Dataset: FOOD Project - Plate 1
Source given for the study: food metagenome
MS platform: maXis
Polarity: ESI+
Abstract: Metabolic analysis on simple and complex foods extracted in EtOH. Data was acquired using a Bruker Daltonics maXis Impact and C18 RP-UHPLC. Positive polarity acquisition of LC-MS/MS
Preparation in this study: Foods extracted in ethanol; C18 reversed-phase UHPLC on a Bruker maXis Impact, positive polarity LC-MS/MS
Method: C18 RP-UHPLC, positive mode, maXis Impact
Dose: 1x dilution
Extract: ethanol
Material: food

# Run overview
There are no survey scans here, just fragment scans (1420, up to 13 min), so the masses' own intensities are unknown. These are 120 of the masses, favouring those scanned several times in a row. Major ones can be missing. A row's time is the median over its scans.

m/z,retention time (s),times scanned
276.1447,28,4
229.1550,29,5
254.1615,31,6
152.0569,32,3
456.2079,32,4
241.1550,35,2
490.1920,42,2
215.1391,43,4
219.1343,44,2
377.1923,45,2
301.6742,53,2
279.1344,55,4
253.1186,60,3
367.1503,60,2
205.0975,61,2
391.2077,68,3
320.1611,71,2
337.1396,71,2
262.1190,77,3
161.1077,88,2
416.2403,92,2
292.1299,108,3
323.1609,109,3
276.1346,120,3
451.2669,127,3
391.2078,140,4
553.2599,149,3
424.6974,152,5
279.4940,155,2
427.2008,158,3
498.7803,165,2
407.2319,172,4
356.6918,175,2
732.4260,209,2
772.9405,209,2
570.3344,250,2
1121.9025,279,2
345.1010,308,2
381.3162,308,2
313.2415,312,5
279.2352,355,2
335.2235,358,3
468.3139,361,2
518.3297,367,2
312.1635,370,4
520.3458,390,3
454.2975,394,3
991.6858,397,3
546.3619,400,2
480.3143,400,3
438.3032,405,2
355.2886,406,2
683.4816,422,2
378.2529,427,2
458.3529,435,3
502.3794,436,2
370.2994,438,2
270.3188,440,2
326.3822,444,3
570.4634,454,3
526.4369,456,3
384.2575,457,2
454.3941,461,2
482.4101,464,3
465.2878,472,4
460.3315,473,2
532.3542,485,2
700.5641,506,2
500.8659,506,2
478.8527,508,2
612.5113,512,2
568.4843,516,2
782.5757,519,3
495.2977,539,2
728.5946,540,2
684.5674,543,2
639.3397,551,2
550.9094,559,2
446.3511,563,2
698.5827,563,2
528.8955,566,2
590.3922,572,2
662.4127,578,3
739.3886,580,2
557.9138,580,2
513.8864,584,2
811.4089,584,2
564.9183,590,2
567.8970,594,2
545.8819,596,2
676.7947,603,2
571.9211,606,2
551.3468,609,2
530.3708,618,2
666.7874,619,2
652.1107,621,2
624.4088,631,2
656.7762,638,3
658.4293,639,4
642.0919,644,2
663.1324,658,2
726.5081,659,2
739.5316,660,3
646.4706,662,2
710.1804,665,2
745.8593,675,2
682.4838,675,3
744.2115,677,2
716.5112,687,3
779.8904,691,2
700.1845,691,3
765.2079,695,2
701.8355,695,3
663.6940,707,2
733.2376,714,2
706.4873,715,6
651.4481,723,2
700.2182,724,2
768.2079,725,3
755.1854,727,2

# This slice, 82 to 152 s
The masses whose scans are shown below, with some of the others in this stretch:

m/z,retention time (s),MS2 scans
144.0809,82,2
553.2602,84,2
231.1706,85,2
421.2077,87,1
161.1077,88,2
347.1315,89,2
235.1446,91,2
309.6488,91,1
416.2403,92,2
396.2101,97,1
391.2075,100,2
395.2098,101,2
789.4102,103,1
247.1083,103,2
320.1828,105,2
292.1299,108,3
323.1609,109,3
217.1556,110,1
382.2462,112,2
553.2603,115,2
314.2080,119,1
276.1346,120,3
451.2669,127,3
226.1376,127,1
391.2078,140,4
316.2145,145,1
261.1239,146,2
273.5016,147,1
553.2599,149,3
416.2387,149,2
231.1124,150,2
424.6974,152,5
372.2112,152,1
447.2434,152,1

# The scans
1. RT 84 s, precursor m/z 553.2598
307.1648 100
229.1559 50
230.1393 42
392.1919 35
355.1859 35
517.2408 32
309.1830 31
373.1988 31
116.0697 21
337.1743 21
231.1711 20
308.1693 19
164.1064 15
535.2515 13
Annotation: Losses from the precursor: H2O to 535.2515, 2 H2O to 517.2408, C6H12O6 to 373.1988, C12H20O10 to 229.1559. Fragments: 392.1919 C17H30NO9+, 355.1859 C17H27N2O6+, 230.1393 C11H20NO4+, 229.1559 C11H21N2O3+. Tentative composition C23H41N2O13+.

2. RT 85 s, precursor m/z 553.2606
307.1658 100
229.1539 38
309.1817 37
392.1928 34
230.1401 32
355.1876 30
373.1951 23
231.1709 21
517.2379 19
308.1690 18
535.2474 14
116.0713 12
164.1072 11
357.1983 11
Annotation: Losses from the precursor: H2O to 535.2474, 2 H2O to 517.2379, C6H12O6 to 373.1951, C12H20O10 to 229.1539. Peaks explained: 392.1928 C17H30NO9+, 309.1817 C16H25N2O4+, 230.1401 C11H20NO4+, 229.1539 C11H21N2O3+. Tentative composition C23H41N2O13+.

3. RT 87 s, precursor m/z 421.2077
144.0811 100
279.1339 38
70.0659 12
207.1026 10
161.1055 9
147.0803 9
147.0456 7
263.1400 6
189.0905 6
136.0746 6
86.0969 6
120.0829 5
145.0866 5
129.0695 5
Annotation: By mass alone: 144.0811 C10H10N+, 86.0969 C5H12N+, 70.0659 C4H8N+.

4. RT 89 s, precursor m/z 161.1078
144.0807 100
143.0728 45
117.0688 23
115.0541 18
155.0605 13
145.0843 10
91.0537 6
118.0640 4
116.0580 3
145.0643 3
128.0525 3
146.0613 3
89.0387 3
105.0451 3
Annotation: Losses from the precursor: NH3 to 144.0807. Peaks explained: 144.0807 C10H10N+, 117.0688 C9H9+, 115.0541 C9H7+, 91.0537 C7H7+. [M+H]+ of C10H12N2, probably Tryptamine, NCCc1c[nH]c2ccccc12. Class: Indoles and derivatives.
Structure candidates for C10H12N2 [M+H]+, most likely first:
- Tryptamine, NCCc1c[nH]c2ccccc12, p=0.83
- other, p=0.17

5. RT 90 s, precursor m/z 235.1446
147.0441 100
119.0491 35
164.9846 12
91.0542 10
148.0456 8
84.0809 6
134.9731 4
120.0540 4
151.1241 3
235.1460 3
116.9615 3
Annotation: Fragments: 147.0441 C9H7O2+, 119.0491 C8H7O+, 91.0542 C7H7+, 84.0809 C5H10N+. [M+H]+ of C13H18N2O2; best candidate, uncertain: Coumaroyl putrescin, NCCCCNC(=O)C=Cc1ccc(O)cc1. Class: Cinnamic acids and derivatives.
Structure candidates for C13H18N2O2 [M+H]+, most likely first:
- Coumaroyl putrescin, NCCCCNC(=O)C=Cc1ccc(O)cc1, p=0.57
- other, p=0.43

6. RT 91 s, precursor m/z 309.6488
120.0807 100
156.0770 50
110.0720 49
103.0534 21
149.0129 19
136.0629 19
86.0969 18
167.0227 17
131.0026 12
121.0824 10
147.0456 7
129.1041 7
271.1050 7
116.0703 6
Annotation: By mass alone: 86.0969 C5H12N+.

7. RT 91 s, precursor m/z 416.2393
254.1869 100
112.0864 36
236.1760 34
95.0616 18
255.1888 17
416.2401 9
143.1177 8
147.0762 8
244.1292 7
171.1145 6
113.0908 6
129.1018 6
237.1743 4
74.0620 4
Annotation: Losses from the precursor: C6H10O5 to 254.1869, C6H12O6 to 236.1760. Assigned product ions: 254.1869 C13H24N3O2+, 236.1760 C13H22N3O+, 147.0762 C5H11N2O3+, 143.1177 C7H15N2O+, 112.0864 C5H10N3+, 95.0616 C5H7N2+. C19H34N3O7+; most likely C19H33N3O7 as [M+H]+. No structure assigned.

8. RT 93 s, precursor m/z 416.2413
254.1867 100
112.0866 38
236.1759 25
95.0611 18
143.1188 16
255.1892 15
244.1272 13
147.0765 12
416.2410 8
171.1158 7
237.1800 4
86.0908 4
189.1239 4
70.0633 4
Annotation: Losses from the precursor: C6H10O5 to 254.1867, C6H12O6 to 236.1759. Fragments: 254.1867 C13H24N3O2+, 236.1759 C13H22N3O+, 112.0866 C5H10N3+, 95.0611 C5H7N2+. C19H34N3O7+; most likely C19H33N3O7 as [M+H]+. No structure assigned.

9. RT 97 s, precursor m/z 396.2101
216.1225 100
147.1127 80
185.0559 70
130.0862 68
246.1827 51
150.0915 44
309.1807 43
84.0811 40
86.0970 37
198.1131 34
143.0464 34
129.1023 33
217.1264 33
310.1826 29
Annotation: By mass alone: 86.0970 C5H12N+, 84.0811 C5H10N+.

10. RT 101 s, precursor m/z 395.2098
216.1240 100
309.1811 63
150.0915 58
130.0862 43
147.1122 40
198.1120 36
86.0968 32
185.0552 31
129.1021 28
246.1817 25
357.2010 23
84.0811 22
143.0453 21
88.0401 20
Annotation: By mass alone: 147.1122 C6H15N2O2+, 88.0401 C3H6NO2+, 86.0968 C5H12N+, 84.0811 C5H10N+. Tentative formulas, best first: C22H27N4O3+, score 0.12.

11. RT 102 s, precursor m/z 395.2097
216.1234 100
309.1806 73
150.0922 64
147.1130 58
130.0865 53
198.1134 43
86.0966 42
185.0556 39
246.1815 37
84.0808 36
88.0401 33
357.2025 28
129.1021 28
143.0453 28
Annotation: By mass alone: 88.0401 C3H6NO2+, 86.0966 C5H12N+, 84.0808 C5H10N+.

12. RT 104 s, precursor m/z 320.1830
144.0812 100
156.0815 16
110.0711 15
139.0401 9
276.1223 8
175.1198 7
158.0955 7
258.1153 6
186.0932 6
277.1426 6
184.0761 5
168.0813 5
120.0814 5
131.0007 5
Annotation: By mass alone: 120.0814 C8H10N+. Tentative formulas, best first: C13H26N3O6+, score 0.09.

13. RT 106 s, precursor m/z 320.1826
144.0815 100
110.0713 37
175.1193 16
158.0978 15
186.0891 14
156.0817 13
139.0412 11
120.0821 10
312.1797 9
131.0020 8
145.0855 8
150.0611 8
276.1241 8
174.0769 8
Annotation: By mass alone: 156.0817 C11H10N+, 144.0815 C10H10N+. Tentative formulas, best first: C13H26N3O6+, score 0.13.

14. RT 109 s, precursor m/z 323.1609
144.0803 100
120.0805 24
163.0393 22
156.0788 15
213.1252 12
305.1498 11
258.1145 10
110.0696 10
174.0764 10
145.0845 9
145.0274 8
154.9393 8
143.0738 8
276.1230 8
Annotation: Losses from the precursor: H2O to 305.1498, C8H13NO5 to 120.0805. Assigned product ions: 213.1252 C10H17N2O3+, 163.0393 C9H7O3+, 144.0803 C10H10N+, 120.0805 C8H10N+. Tentative composition C16H23N2O5+.

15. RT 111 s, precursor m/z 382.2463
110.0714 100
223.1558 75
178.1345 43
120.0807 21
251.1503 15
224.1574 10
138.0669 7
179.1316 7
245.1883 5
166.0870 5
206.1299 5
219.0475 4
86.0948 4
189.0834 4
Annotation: Peaks explained: 223.1558 C11H19N4O+, 110.0714 C5H8N3+. C18H32N5O4+; most likely C18H31N5O4 as [M+H]+. No structure assigned.
Structure candidates for C18H31N5O4 [M+H]+, most likely first:
- CC(C)CC(NC(=O)C(CC(C)C)NC(=O)C(N)Cc1cnc[nH]1)C(=O)O, p=0.16
- CCC(C)C(NC(=O)C(CC(C)C)NC(=O)C(N)Cc1cnc[nH]1)C(=O)O, p=0.08
- CCC(C)C(NC(=O)C(NC(=O)C(N)Cc1cnc[nH]1)C(C)CC)C(=O)O, p=0.08
- CCC(C)C(NC(=O)C(N)Cc1cnc[nH]1)C(=O)NC(CC(C)C)C(=O)O, p=0.06
- other, p=0.62

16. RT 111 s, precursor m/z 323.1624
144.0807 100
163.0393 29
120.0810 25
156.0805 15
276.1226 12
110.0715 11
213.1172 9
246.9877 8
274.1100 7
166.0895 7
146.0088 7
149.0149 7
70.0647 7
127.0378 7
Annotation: Losses from the precursor: C8H13NO5 to 120.0810. C16H23N2O5+; most likely C16H22N2O5 as [M+H]+. No structure assigned. A better scan would help confirm this.

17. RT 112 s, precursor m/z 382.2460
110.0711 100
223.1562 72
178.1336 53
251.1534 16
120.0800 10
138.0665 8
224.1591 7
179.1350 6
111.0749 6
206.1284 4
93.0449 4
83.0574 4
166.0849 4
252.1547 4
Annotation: Assigned product ions: 223.1562 C11H19N4O+, 178.1336 C10H16N3+, 110.0711 C5H8N3+. C18H32N5O4+; most likely C18H31N5O4 as [M+H]+. No structure assigned. Class: Polypeptides.
Structure candidates for C18H31N5O4 [M+H]+, most likely first:
- CC(C)CC(NC(=O)C(CC(C)C)NC(=O)C(N)Cc1cnc[nH]1)C(=O)O, p=0.16
- CCC(C)C(NC(=O)C(CC(C)C)NC(=O)C(N)Cc1cnc[nH]1)C(=O)O, p=0.08
- CCC(C)C(NC(=O)C(NC(=O)C(N)Cc1cnc[nH]1)C(C)CC)C(=O)O, p=0.08
- CCC(C)C(NC(=O)C(N)Cc1cnc[nH]1)C(=O)NC(CC(C)C)C(=O)O, p=0.06
- other, p=0.62

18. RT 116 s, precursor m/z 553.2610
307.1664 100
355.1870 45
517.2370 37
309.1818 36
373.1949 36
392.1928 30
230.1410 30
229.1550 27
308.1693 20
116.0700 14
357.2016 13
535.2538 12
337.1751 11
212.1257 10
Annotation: Losses from the precursor: H2O to 535.2538, 2 H2O to 517.2370, C6H12O6 to 373.1949, C12H20O10 to 229.1550. Fragment formulas: 517.2370 C23H37N2O11+, 392.1928 C17H30NO9+, 355.1870 C17H27N2O6+, 309.1818 C16H25N2O4+, 229.1550 C11H21N2O3+, 116.0700 C5H10NO2+. Tentative composition C23H41N2O13+.

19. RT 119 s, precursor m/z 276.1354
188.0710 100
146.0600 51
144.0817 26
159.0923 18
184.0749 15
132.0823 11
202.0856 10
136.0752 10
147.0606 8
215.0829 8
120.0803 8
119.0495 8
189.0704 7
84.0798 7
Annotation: Peaks explained: 188.0710 C11H10NO2+, 146.0600 C9H8NO+, 144.0817 C10H10N+. Tentatively Alanyl-tryptophan, CC(N)C(=O)NC(Cc1c[nH]c2ccccc12)C(=O)O or a related isomer (C14H17N3O3, [M+H]+). Class: Carboxylic acids and derivatives.

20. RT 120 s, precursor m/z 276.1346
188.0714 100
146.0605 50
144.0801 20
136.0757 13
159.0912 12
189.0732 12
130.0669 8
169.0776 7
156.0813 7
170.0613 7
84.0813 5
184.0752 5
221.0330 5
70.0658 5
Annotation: Fragment formulas: 188.0714 C11H10NO2+, 146.0605 C9H8NO+, 144.0801 C10H10N+. [M+H]+ of C14H17N3O3; probably Alanyl-tryptophan, CC(N)C(=O)NC(Cc1c[nH]c2ccccc12)C(=O)O or a near isomer.

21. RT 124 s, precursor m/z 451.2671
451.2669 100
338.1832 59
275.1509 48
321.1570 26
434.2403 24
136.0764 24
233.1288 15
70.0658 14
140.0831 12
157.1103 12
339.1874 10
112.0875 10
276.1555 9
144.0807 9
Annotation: Losses from the precursor: NH3 to 434.2403. Peaks explained: 338.1832 C15H24N5O4+, 275.1509 C14H19N4O2+. Tentatively Arg-Tyr-Ile, CCC(C)C(NC(=O)C(Cc1ccc(O)cc1)NC(=O)C(N)CCCN=C(N)N)C(=O)O or a related isomer (C21H34N6O5, [M+H]+). Class: Polypeptides.

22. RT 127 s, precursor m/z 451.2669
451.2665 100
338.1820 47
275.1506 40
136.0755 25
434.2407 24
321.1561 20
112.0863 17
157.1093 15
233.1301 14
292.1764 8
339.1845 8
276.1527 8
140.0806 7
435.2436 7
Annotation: Losses from the precursor: NH3 to 434.2407. Fragment formulas: 434.2407 C21H32N5O5+, 338.1820 C15H24N5O4+, 275.1506 C14H19N4O2+, 136.0755 C8H10NO+. Tentatively Arg-Tyr-Ile, CCC(C)C(NC(=O)C(Cc1ccc(O)cc1)NC(=O)C(N)CCCN=C(N)N)C(=O)O or a related isomer (C21H34N6O5, [M+H]+). Class: Polypeptides.

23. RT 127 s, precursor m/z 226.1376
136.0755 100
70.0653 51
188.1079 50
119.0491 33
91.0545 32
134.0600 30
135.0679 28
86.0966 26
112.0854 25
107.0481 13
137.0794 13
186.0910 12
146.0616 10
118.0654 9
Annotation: By mass alone: 91.0545 C7H7+, 86.0966 C5H12N+, 70.0653 C4H8N+.

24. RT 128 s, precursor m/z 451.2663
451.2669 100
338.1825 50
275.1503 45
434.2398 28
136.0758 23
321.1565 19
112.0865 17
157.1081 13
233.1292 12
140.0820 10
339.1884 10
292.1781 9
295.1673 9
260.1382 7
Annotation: Losses from the precursor: NH3 to 434.2398. Peaks explained: 434.2398 C21H32N5O5+, 338.1825 C15H24N5O4+, 275.1503 C14H19N4O2+, 136.0758 C8H10NO+. Tentatively Arg-Tyr-Ile, CCC(C)C(NC(=O)C(Cc1ccc(O)cc1)NC(=O)C(N)CCCN=C(N)N)C(=O)O or a related isomer (C21H34N6O5, [M+H]+). Class: Polypeptides.

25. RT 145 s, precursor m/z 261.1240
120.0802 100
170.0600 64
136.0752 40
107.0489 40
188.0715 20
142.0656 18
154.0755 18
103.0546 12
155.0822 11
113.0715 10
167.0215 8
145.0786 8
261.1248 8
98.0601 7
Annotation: Losses from the precursor: C3H9NO2 to 170.0600. Fragments: 170.0600 C11H8NO+, 136.0752 C8H10NO+, 120.0802 C8H10N+. Tentatively cyclo(tyrosyl-prolyl), O=C1NC(Cc2ccc(O)cc2)C(=O)N2CCCC12 or a related isomer (C14H16N2O3, [M+H]+).
Structure candidates for C14H16N2O3 [M+H]+, most likely first:
- cyclo(tyrosyl-prolyl), O=C1NC(Cc2ccc(O)cc2)C(=O)N2CCCC12, p=0.19
- other, p=0.81

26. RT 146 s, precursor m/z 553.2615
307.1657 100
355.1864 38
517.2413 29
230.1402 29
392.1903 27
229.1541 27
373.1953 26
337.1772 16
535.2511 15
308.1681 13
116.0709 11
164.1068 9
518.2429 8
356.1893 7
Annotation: Losses from the precursor: H2O to 535.2511, 2 H2O to 517.2413, C6H12O6 to 373.1953, C12H20O10 to 229.1541. Fragment formulas: 517.2413 C23H37N2O11+, 392.1903 C17H30NO9+, 355.1864 C17H27N2O6+, 230.1402 C11H20NO4+. Tentative composition C23H41N2O13+.

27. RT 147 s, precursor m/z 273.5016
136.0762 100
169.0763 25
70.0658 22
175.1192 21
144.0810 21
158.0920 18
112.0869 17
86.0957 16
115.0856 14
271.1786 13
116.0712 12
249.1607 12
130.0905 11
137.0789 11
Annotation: By mass alone: 70.0658 C4H8N+.

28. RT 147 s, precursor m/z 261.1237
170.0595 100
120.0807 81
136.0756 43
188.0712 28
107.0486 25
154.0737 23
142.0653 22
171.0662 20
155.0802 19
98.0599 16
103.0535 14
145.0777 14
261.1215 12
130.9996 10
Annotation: Losses from the precursor: C3H9NO2 to 170.0595. Assigned ions: 170.0595 C11H8NO+, 136.0756 C8H10NO+, 120.0807 C8H10N+. [M+H]+ of C14H16N2O3; probably cyclo(tyrosyl-prolyl), O=C1NC(Cc2ccc(O)cc2)C(=O)N2CCCC12 or a near isomer. Class: Carboxylic acids and derivatives.

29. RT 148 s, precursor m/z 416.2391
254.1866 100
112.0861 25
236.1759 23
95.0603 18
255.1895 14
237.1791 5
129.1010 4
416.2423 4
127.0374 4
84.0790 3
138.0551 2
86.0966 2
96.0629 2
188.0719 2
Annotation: Losses from the precursor: C6H10O5 to 254.1866, C6H12O6 to 236.1759. Fragments: 254.1866 C13H24N3O2+, 236.1759 C13H22N3O+, 129.1010 C6H13N2O+, 112.0861 C5H10N3+, 95.0603 C5H7N2+. C19H34N3O7+; most likely C19H33N3O7 as [M+H]+. No structure assigned.

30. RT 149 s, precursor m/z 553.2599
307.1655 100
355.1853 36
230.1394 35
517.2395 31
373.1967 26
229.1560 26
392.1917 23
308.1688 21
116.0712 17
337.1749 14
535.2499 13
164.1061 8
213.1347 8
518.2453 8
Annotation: Losses from the precursor: H2O to 535.2499, 2 H2O to 517.2395, C6H12O6 to 373.1967, C12H20O10 to 229.1560. Peaks explained: 517.2395 C23H37N2O11+, 355.1853 C17H27N2O6+, 230.1394 C11H20NO4+. Tentative composition C23H41N2O13+.

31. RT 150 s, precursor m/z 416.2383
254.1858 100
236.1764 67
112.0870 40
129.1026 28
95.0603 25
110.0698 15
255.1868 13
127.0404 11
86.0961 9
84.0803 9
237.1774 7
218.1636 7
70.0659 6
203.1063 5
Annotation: Losses from the precursor: C6H10O5 to 254.1858, C6H12O6 to 236.1764. Assigned product ions: 254.1858 C13H24N3O2+, 236.1764 C13H22N3O+. C19H34N3O7+; most likely C19H33N3O7 as [M+H]+. No structure assigned.
Structure candidates for C19H33N3O7 [M+H]+, most likely first:
- O=C(CCCCCCCOC1OC(CO)C(O)C(O)C1O)NCCc1cnc[nH]1 (in silico), p=0.06
- CC(CCCCCC(=O)NCCc1cnc[nH]1)OC1OC(CO)C(O)C(O)C1O (in silico), p=0.06
- CCCCCC(CC(=O)NCCc1cnc[nH]1)OC1OC(CO)C(O)C(O)C1O (in silico), p=0.04
- other, p=0.84

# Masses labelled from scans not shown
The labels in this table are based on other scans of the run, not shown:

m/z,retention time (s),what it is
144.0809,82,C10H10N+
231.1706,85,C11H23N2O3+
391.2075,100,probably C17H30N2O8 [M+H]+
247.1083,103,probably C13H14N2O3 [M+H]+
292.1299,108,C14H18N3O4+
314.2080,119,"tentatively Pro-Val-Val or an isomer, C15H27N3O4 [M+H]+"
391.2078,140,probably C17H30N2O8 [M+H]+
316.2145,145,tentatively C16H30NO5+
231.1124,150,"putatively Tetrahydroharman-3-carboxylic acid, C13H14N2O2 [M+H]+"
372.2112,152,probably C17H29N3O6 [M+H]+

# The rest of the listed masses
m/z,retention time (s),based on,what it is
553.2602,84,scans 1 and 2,tentatively C23H41N2O13+
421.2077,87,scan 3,unlabelled
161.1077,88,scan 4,"likely Tryptamine, C10H12N2 [M+H]+"
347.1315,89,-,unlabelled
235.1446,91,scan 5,"tentatively Coumaroyl putrescin, C13H18N2O2 [M+H]+"
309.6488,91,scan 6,unlabelled
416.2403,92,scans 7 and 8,probably C19H33N3O7 [M+H]+
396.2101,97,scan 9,unlabelled
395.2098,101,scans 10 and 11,unlabelled
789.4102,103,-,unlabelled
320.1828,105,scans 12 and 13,unlabelled
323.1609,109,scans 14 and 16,probably C16H22N2O5 [M+H]+
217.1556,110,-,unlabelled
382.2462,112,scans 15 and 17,probably C18H31N5O4 [M+H]+
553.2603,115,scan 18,tentatively C23H41N2O13+
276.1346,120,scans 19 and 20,"likely Alanyl-tryptophan or an isomer, C14H17N3O3 [M+H]+"
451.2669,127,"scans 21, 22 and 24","tentatively Arg-Tyr-Ile or an isomer, C21H34N6O5 [M+H]+"
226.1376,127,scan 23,unlabelled
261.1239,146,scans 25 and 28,"likely cyclo(tyrosyl-prolyl) or an isomer, C14H16N2O3 [M+H]+"
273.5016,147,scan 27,unlabelled
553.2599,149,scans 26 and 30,tentatively C23H41N2O13+
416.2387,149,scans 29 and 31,probably C19H33N3O7 [M+H]+
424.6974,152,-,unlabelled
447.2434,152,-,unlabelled